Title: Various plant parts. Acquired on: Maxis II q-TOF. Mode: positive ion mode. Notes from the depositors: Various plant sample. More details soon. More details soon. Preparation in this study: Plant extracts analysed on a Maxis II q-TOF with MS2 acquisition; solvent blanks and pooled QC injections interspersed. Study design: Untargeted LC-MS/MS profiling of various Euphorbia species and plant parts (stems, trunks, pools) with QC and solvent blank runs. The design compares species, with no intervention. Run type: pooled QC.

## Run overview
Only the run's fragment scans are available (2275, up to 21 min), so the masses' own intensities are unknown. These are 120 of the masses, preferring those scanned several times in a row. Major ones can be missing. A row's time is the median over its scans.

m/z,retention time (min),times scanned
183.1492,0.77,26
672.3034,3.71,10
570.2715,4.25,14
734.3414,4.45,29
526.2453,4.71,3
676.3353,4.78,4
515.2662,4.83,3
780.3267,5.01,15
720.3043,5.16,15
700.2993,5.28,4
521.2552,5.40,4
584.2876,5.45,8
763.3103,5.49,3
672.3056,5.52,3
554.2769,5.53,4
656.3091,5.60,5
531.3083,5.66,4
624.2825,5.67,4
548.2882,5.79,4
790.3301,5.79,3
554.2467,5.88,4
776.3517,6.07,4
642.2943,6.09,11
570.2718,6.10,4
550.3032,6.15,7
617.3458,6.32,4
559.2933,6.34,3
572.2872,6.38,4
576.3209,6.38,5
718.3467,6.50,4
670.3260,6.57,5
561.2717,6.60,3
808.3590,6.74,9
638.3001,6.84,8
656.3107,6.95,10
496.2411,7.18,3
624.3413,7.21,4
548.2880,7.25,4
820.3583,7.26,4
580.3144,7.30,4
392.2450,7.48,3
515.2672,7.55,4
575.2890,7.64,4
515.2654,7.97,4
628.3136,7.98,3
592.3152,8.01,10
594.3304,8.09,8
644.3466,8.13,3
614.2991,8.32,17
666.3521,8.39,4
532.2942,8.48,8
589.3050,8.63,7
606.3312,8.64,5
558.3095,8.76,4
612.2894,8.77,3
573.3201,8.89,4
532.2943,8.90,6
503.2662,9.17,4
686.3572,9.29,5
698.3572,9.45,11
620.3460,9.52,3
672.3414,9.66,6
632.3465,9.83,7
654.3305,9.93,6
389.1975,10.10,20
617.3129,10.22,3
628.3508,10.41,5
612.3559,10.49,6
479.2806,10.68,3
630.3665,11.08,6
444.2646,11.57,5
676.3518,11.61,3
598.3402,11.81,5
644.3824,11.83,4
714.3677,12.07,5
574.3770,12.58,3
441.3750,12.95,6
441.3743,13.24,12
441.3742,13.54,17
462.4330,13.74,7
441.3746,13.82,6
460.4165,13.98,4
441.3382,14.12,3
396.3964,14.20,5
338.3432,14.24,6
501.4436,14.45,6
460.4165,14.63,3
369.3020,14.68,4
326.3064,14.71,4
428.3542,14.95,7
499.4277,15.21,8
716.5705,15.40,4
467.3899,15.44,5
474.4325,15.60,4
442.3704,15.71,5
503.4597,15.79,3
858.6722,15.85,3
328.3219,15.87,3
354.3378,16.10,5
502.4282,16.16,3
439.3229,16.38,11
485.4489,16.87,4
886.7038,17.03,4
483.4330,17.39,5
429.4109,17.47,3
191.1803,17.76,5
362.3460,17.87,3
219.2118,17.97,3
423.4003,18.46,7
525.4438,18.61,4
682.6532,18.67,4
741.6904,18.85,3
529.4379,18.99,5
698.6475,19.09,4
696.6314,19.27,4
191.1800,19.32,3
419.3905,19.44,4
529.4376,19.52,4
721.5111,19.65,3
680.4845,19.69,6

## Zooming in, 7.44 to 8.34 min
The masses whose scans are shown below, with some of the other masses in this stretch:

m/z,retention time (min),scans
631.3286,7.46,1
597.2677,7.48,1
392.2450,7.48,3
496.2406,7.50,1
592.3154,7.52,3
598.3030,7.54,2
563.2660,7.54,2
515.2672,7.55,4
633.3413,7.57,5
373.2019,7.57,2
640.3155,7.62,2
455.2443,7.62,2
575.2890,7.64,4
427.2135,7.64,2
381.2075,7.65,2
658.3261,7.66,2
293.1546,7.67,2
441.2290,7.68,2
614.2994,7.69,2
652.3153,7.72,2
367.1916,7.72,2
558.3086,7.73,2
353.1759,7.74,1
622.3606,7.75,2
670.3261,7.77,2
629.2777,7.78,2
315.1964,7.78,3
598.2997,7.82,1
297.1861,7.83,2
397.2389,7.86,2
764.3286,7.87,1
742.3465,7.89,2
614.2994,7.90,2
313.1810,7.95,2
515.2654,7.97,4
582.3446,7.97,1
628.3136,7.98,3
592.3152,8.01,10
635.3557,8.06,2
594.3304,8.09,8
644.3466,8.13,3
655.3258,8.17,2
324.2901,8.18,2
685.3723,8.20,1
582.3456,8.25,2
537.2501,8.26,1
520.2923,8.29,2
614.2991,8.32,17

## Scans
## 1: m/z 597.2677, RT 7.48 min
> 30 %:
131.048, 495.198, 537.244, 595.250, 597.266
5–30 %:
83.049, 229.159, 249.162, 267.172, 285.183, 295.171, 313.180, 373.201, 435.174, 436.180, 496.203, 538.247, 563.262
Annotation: Ion C31H42NaO10+, likely [M+Na]+ of C31H42O10; structure open. Another ion of the same compound would help confirm this. (p = 0.79).
Peak assignments: 83.049 C5H7O+; 229.159 C16H21O+; 295.171 C20H23O2+; 435.174 C24H28NaO6+; 537.244 C29H38NaO8+; 597.266 C31H42NaO10+ (precursor)

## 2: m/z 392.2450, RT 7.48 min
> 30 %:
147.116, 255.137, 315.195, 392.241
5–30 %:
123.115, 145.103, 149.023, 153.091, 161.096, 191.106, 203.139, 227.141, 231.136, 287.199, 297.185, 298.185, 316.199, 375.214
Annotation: Ion C22H34NO5+, likely [M+NH4]+ of C22H30O5; structure open. (p = 0.94).
Peak assignments: 123.115 C9H15+; 145.103 C11H13+; 147.116 C11H15+; 149.023 C8H5O3+; 153.091 C9H13O2+; 161.096 C11H13O+; 191.106 C12H15O2+; 227.141 C16H19O+; 231.136 C15H19O2+; 287.199 C19H27O2+; 297.185 C20H25O2+; 315.195 C20H27O3+; 375.214 C22H31O5+; 392.241 C22H34NO5+ (precursor)

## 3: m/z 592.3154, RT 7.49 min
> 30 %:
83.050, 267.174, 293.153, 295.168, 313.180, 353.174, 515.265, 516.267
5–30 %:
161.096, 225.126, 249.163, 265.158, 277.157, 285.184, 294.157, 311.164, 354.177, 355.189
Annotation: Comes out with scan 1, and the two masses fit one molecule, C31H42O10, as [M+Na]+ there and [M+NH4]+ here. That would make the ion C31H46NO10+.
Peak assignments: 83.050 C5H7O+; 161.096 C11H13O+; 225.126 C16H17O+; 249.163 C19H21+; 265.158 C19H21O+; 267.174 C19H23O+; 277.157 C20H21O+; 285.184 C19H25O2+; 293.153 C20H21O2+; 295.168 C20H23O2+; 311.164 C20H23O3+; 313.180 C20H25O3+; 353.174 C22H25O4+; 355.189 C22H27O4+; 515.265 C29H39O8+

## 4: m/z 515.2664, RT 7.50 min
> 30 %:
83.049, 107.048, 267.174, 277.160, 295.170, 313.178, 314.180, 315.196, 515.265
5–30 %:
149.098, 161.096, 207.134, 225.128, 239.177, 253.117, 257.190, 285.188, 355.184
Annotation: Tentative composition C29H39O8+. This scan alone may not settle the call. (p = 0.75).
Peak assignments: 83.049 C5H7O+; 107.048 C7H7O+; 161.096 C11H13O+; 225.128 C16H17O+; 239.177 C18H23+; 257.190 C18H25O+; 267.174 C19H23O+; 277.160 C20H21O+; 295.170 C20H23O2+; 313.178 C20H25O3+; 315.196 C20H27O3+; 515.265 C29H39O8+ (precursor)

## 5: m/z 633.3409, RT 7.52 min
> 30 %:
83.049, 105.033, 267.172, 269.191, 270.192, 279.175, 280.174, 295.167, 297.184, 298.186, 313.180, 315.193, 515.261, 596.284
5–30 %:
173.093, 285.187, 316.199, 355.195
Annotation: Tentative composition C33H49N2O10+. Another ion of the same compound would help confirm this. (p = 0.65).
Peak assignments: 83.049 C5H7O+; 105.033 C7H5O+; 173.093 C7H13N2O3+; 269.191 C19H25O+; 279.175 C20H23O+; 280.174 C12H26NO6+; 285.187 C19H25O2+; 297.184 C20H25O2+; 298.186 C12H28NO7+; 313.180 C20H25O3+; 355.195 C15H31O9+

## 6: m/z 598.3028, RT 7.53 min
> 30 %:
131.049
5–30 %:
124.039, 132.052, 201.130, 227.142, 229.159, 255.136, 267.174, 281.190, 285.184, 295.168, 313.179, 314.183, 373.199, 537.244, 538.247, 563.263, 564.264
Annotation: Ion C33H44NO9+, likely [M+NH4]+ of C33H40O9; structure open. (p = 0.97).
Peak assignments: 131.049 C9H7O+; 227.142 C16H19O+; 229.159 C16H21O+; 255.136 C17H19O2+; 267.174 C19H23O+; 281.190 C20H25O+; 285.184 C19H25O2+; 295.168 C20H23O2+; 313.179 C20H25O3+; 373.199 C22H29O5+; 537.244 C31H37O8+; 563.263 C33H39O8+

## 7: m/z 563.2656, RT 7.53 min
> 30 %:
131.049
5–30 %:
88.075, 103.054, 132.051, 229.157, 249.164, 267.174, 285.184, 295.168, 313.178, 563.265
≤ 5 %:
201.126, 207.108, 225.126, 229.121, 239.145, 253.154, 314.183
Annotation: Elutes with scan 6, and together they fit one molecule, C33H40O9, as [M+NH4]+ there and [M+H-H2O]+ here. The ion is then C33H39O8+.
Peak assignments: 103.054 C8H7+; 131.049 C9H7O+; 201.126 C14H17O+; 229.121 C15H17O2+; 229.157 C16H21O+; 239.145 C17H19O+; 249.164 C19H21+; 267.174 C19H23O+; 285.184 C19H25O2+; 295.168 C20H23O2+; 313.178 C20H25O3+; 563.265 C33H39O8+ (precursor)

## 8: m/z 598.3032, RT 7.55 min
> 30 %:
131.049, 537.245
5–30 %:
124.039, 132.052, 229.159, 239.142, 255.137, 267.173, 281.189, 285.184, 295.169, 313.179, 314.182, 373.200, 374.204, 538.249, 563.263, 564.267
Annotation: Ion C33H44NO9+, likely [M+NH4]+ of C33H40O9; structure open. (p = 0.96).
Peak assignments: 131.049 C9H7O+; 229.159 C16H21O+; 239.142 C17H19O+; 255.137 C17H19O2+; 267.173 C19H23O+; 281.189 C20H25O+; 285.184 C19H25O2+; 295.169 C20H23O2+; 313.179 C20H25O3+; 373.200 C22H29O5+; 537.245 C31H37O8+; 563.263 C33H39O8+

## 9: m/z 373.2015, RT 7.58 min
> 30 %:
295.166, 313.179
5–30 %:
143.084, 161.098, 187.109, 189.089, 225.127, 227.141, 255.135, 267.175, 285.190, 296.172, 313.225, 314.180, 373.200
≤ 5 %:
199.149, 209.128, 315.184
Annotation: Ion formula C22H29O5+; adduct and structure open. (p = 1.00).
Peak assignments: 143.084 C11H11+; 189.089 C12H13O2+; 199.149 C15H19+; 225.127 C16H17O+; 227.141 C16H19O+; 255.135 C17H19O2+; 267.175 C19H23O+; 295.166 C20H23O2+; 313.179 C20H25O3+; 373.200 C22H29O5+ (precursor)

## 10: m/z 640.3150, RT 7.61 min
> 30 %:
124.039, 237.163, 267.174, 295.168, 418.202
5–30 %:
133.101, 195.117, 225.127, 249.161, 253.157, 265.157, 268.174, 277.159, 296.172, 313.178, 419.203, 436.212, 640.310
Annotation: Ion C35H46NO10+, likely [M+H]+ of C35H45NO10; structure open. (p = 0.96). Class: Carboxylic acids and derivatives.
Peak assignments: 124.039 C6H6NO2+; 133.101 C10H13+; 195.117 C15H15+; 225.127 C16H17O+; 237.163 C18H21+; 249.161 C19H21+; 253.157 C18H21O+; 265.157 C19H21O+; 267.174 C19H23O+; 268.174 C11H26NO6+; 277.159 C20H21O+; 295.168 C20H23O2+; 313.178 C20H25O3+; 640.310 C35H46NO10+ (precursor)

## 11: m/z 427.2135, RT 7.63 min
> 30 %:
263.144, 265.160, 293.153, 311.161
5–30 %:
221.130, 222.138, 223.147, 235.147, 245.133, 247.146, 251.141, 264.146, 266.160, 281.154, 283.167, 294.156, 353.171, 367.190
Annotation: Probably not a sample metabolite as such: calcium adduct ion, CaC17H39O9+. (p = 0.72)

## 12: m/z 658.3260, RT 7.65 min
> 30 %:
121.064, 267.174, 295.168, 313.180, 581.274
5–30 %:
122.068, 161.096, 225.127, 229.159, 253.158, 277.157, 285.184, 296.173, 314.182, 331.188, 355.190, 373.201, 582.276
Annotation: Ion C35H48NO11+, likely [M+NH4]+ of C35H44O11; structure open. (p = 0.95).
Peak assignments: 121.064 C8H9O+; 161.096 C11H13O+; 225.127 C16H17O+; 229.159 C16H21O+; 253.158 C18H21O+; 267.174 C19H23O+; 277.157 C20H21O+; 285.184 C19H25O2+; 295.168 C20H23O2+; 313.180 C20H25O3+; 331.188 C20H27O4+; 355.190 C22H27O4+; 373.201 C22H29O5+; 581.274 C33H41O9+

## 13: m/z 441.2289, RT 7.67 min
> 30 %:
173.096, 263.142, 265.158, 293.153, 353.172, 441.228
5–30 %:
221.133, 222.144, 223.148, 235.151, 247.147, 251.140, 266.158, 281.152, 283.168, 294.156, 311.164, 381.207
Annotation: Ion formula C26H33O6+; adduct and structure open. (p = 0.97).
Peak assignments: 173.096 C12H13O+; 221.133 C17H17+; 223.148 C17H19+; 235.151 C11H23O5+; 247.147 C19H19+; 251.140 C18H19O+; 263.142 C19H19O+; 265.158 C19H21O+; 281.152 C19H21O2+; 283.168 C19H23O2+; 293.153 C20H21O2+; 311.164 C20H23O3+; 353.172 C22H25O4+; 381.207 C24H29O4+; 441.228 C26H33O6+ (precursor)

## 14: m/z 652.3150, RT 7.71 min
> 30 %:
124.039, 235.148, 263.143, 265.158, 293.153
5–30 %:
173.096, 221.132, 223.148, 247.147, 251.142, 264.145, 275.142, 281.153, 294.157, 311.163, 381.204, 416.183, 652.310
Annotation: Tentative composition C36H46NO10+. This scan alone may not settle the call. (p = 0.68).
Peak assignments: 124.039 C6H6NO2+; 173.096 C12H13O+; 221.132 C17H17+; 223.148 C17H19+; 235.148 C18H19+; 247.147 C19H19+; 251.142 C18H19O+; 263.143 C19H19O+; 265.158 C19H21O+; 275.142 C20H19O+; 281.153 C19H21O2+; 293.153 C20H21O2+; 311.163 C20H23O3+; 381.204 C24H29O4+; 416.183 C26H26NO4+; 652.310 C36H46NO10+ (precursor)

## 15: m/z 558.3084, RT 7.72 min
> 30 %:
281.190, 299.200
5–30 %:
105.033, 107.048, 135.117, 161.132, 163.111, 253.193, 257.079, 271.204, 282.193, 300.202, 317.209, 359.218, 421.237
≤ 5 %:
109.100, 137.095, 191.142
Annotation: Ion C31H44NO8+, likely [M+NH4]+ of C31H40O8; structure open. (p = 0.89).
Peak assignments: 105.033 C7H5O+; 107.048 C7H7O+; 109.100 C8H13+; 135.117 C10H15+; 137.095 C9H13O+; 161.132 C12H17+; 163.111 C11H15O+; 191.142 C13H19O+; 253.193 C19H25+; 257.079 C15H13O4+; 271.204 C19H27O+; 281.190 C20H25O+; 299.200 C20H27O2+; 317.209 C20H29O3+; 359.218 C22H31O4+; 421.237 C27H33O4+

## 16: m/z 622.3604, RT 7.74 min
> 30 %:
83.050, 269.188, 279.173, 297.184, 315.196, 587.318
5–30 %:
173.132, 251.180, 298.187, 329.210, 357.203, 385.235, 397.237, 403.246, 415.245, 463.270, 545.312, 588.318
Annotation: Ion C33H52NO10+, likely [M+NH4]+ of C33H48O10; structure open. (p = 0.95).
Peak assignments: 83.050 C5H7O+; 173.132 C13H17+; 251.180 C19H23+; 269.188 C19H25O+; 279.173 C20H23O+; 297.184 C20H25O2+; 315.196 C20H27O3+; 329.210 C21H29O3+; 357.203 C22H29O4+; 385.235 C24H33O4+; 397.237 C25H33O4+; 403.246 C24H35O5+; 415.245 C25H35O5+; 463.270 C26H39O7+; 545.312 C31H45O8+; 587.318 C33H47O9+

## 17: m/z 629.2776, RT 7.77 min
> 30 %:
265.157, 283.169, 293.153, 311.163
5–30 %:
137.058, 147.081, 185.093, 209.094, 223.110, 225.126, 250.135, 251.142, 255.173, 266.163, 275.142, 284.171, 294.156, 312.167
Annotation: Tentatively Resiniferatoxin, C=C(C)C12CC(C)C34OC(Cc5ccccc5)(OC1C3C=C(COC(=O)Cc1ccc(O)c(OC)c1)CC1(O)C(=O)C(C)=CC14)O2 or a related isomer (C37H40O9, [M+H]+). (p = 0.69). Class: Prenol lipids.
Peak assignments: 137.058 C8H9O2+; 147.081 C10H11O+; 209.094 C15H13O+; 223.110 C16H15O+; 225.126 C16H17O+; 251.142 C18H19O+; 255.173 C18H23O+; 265.157 C19H21O+; 275.142 C20H19O+; 283.169 C19H23O2+; 293.153 C20H21O2+; 311.163 C20H23O3+
Candidates, with the chance of each: Resiniferatoxin, C=C(C)C12CC(C)C34OC(Cc5ccccc5)(OC1C3C=C(COC(=O)Cc1ccc(O)c(OC)c1)CC1(O)C(=O)C(C)=CC14)O2 as [M+H]+: 0.16; C=C(C)C1(O)CC(C)C2(O)C(C=C(COC(=O)Cc3ccc(O)c(OC)c3)CC3(O)C(=O)C(C)=CC32)C1OC(=O)Cc1ccccc1 as [M+H-H2O]+: 0.10; Proresiniferatoxin, C=C(C)C1(O)CC(C)C2(O)C(C=C(COC(=O)Cc3cc(O)cc(OC)c3)CC3(O)C(=O)C(C)=CC32)C1OC(=O)Cc1ccccc1 as [M+H-H2O]+: 0.04; C=C(C)C1C(OC(=O)Cc2ccccc2)=CC(C)C2(O)C1C=C(COC(=O)Cc1ccc(O)c(OC)c1)CC1(O)C(=O)C(C)=CC12 as [M+H]+: 0.03; something else: 0.67

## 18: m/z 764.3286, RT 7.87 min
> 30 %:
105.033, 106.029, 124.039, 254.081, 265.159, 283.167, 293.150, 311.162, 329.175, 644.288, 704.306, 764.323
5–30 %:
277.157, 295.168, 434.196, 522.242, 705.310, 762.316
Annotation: Ion C39H51NNaO13+, likely [M+Na]+ of C39H51NO13; structure open. Another ion of the same compound would help confirm this. (p = 0.85).
Peak assignments: 105.033 C7H5O+; 106.029 C6H4NO+; 124.039 C6H6NO2+; 254.081 C15H12NO3+

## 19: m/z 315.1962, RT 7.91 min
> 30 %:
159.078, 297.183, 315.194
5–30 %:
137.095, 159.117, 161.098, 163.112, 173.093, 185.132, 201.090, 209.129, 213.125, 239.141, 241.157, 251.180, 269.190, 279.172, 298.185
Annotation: Ion formula C20H27O3+; adduct and structure open. (p = 1.00).
Peak assignments: 137.095 C9H13O+; 159.117 C12H15+; 161.098 C11H13O+; 163.112 C11H15O+; 185.132 C14H17+; 201.090 C13H13O2+; 213.125 C15H17O+; 239.141 C17H19O+; 241.157 C17H21O+; 251.180 C19H23+; 269.190 C19H25O+; 279.172 C20H23O+; 297.183 C20H25O2+; 315.194 C20H27O3+ (precursor)

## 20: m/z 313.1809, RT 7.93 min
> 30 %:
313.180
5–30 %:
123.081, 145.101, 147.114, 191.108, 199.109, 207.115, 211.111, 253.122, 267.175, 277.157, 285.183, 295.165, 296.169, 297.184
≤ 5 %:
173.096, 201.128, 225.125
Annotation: Tentative composition C20H25O3+. (p = 0.76).
Peak assignments: 123.081 C8H11O+; 145.101 C11H13+; 173.096 C12H13O+; 191.108 C12H15O2+; 201.128 C14H17O+; 207.115 C16H15+; 211.111 C15H15O+; 225.125 C16H17O+; 253.122 C17H17O2+; 267.175 C19H23O+; 277.157 C20H21O+; 285.183 C19H25O2+; 295.165 C20H23O2+; 313.180 C20H25O3+ (precursor)

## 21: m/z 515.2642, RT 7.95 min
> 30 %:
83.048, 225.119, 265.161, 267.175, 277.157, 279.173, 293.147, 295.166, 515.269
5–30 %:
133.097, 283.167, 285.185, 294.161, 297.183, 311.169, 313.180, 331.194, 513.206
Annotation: Tentative composition C29H39O8+. (p = 0.76).
Peak assignments: 83.048 C5H7O+; 265.161 C12H25O6+; 267.175 C19H23O+; 277.157 C20H21O+; 279.173 C20H23O+; 283.167 C19H23O2+; 285.185 C19H25O2+; 295.166 C20H23O2+; 297.183 C20H25O2+; 311.169 C13H27O8+; 313.180 C20H25O3+; 515.269 C29H39O8+ (precursor)

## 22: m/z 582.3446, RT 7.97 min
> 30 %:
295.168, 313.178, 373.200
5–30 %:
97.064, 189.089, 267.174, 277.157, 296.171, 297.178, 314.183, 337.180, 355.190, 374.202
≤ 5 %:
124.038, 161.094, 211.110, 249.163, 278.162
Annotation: Ion C34H48NO7+, likely [M+NH4]+ of C34H44O7; structure open. This scan alone may not settle the call. (p = 0.74).
Peak assignments: 97.064 C6H9O+; 161.094 C11H13O+; 189.089 C12H13O2+; 267.174 C19H23O+; 277.157 C20H21O+; 295.168 C20H23O2+; 313.178 C20H25O3+; 337.180 C22H25O3+; 355.190 C22H27O4+; 373.200 C22H29O5+

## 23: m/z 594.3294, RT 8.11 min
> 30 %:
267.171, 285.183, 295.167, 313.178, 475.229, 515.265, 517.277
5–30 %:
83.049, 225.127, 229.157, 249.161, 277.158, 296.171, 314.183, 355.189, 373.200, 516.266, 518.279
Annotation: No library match. Candidate ion formulas, none certain: C31H48NO10+ 0.15.

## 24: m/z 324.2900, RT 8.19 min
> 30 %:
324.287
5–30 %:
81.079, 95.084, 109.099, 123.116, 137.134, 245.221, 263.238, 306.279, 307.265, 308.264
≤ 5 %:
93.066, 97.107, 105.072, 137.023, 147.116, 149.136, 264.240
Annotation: Ion C20H38NO2+, likely [M+H]+ of C20H37NO2; structure open.

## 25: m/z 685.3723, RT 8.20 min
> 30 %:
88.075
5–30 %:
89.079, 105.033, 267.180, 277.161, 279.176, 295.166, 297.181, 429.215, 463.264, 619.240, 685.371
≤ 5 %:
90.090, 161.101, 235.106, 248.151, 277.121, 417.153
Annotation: Tentative composition C37H53N2O10+. Another ion of the same compound would help confirm this. (p = 0.75).
Peak assignments: 88.075 C4H10NO+; 90.090 C4H12NO+; 105.033 C7H5O+; 235.106 C12H15N2O3+; 248.151 C11H22NO5+; 267.180 C12H27O6+; 279.176 C20H23O+; 685.371 C37H53N2O10+ (precursor)

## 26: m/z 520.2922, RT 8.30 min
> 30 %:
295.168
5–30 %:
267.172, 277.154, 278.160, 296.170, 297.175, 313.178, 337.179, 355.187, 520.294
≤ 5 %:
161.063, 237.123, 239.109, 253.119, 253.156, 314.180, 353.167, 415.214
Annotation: Tentative composition C28H42NO8+. (p = 0.82). Class: Prenol lipids.
Peak assignments: 239.109 C16H15O2+; 253.119 C17H17O2+; 267.172 C19H23O+; 295.168 C20H23O2+; 313.178 C20H25O3+; 355.187 C22H27O4+; 520.294 C28H42NO8+ (precursor)

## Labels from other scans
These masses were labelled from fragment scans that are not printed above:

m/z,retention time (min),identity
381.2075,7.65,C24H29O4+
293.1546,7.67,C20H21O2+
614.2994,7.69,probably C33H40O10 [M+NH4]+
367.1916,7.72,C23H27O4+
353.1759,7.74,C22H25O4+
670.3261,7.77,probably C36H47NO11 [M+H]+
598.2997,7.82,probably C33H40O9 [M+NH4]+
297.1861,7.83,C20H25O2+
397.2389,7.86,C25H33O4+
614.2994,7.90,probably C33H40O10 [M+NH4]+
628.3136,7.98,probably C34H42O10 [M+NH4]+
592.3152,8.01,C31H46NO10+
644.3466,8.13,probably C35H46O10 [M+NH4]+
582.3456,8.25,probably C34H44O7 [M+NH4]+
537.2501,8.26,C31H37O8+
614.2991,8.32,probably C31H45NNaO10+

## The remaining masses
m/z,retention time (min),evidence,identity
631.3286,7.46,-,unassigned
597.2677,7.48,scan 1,probably C31H42O10 [M+Na]+
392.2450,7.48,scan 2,probably C22H30O5 [M+NH4]+
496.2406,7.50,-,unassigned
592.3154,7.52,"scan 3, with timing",probably [M+NH4]+ of the molecule that gives 597.2677 (C31H42O10)
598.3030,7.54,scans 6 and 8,probably C33H40O9 [M+NH4]+
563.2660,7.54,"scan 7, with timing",probably [M+H-H2O]+ of the molecule that gives 598.3030 (C33H40O9)
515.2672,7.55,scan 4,tentatively C29H39O8+
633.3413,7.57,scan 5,tentatively C33H49N2O10+
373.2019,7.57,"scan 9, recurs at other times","C22H29O5+ (perhaps background, or a peak's tail)"
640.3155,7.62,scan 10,probably C35H45NO10 [M+H]+
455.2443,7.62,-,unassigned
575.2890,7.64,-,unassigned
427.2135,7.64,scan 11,probably a calcium adduct ion
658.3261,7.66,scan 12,probably C35H44O11 [M+NH4]+
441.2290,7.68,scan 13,C26H33O6+
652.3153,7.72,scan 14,tentatively C36H46NO10+
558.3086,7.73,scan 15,probably C31H40O8 [M+NH4]+
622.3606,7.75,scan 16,probably C33H48O10 [M+NH4]+
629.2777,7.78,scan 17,"tentatively Resiniferatoxin or an isomer, C37H40O9 [M+H]+"
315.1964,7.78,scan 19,C20H27O3+
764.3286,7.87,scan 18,probably C39H51NO13 [M+Na]+
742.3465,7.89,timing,probably [M+H]+ of the molecule that gives 764.3286 (C39H51NO13)
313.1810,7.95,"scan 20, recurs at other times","tentatively C20H25O3+ (perhaps background, or a peak's tail)"
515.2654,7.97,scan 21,tentatively C29H39O8+
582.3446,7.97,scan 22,probably C34H44O7 [M+NH4]+
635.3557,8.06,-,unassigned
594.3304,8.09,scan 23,unassigned
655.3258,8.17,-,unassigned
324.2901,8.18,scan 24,probably C20H37NO2 [M+H]+
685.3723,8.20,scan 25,tentatively C37H53N2O10+
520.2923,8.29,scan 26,tentatively C28H42NO8+

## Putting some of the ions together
- At 7.48 min, 2 masses probably come from one molecule, C31H42O10: 597.2677 [M+Na]+ and 592.3154 [M+NH4]+.
- At 7.54 min, 2 masses probably come from one molecule, C33H40O9: 598.3030 [M+NH4]+ and 563.2660 [M+H-H2O]+.
- At 7.87 min, 2 masses probably come from one molecule, C39H51NO13: 764.3286 [M+Na]+ and 742.3465 [M+H]+.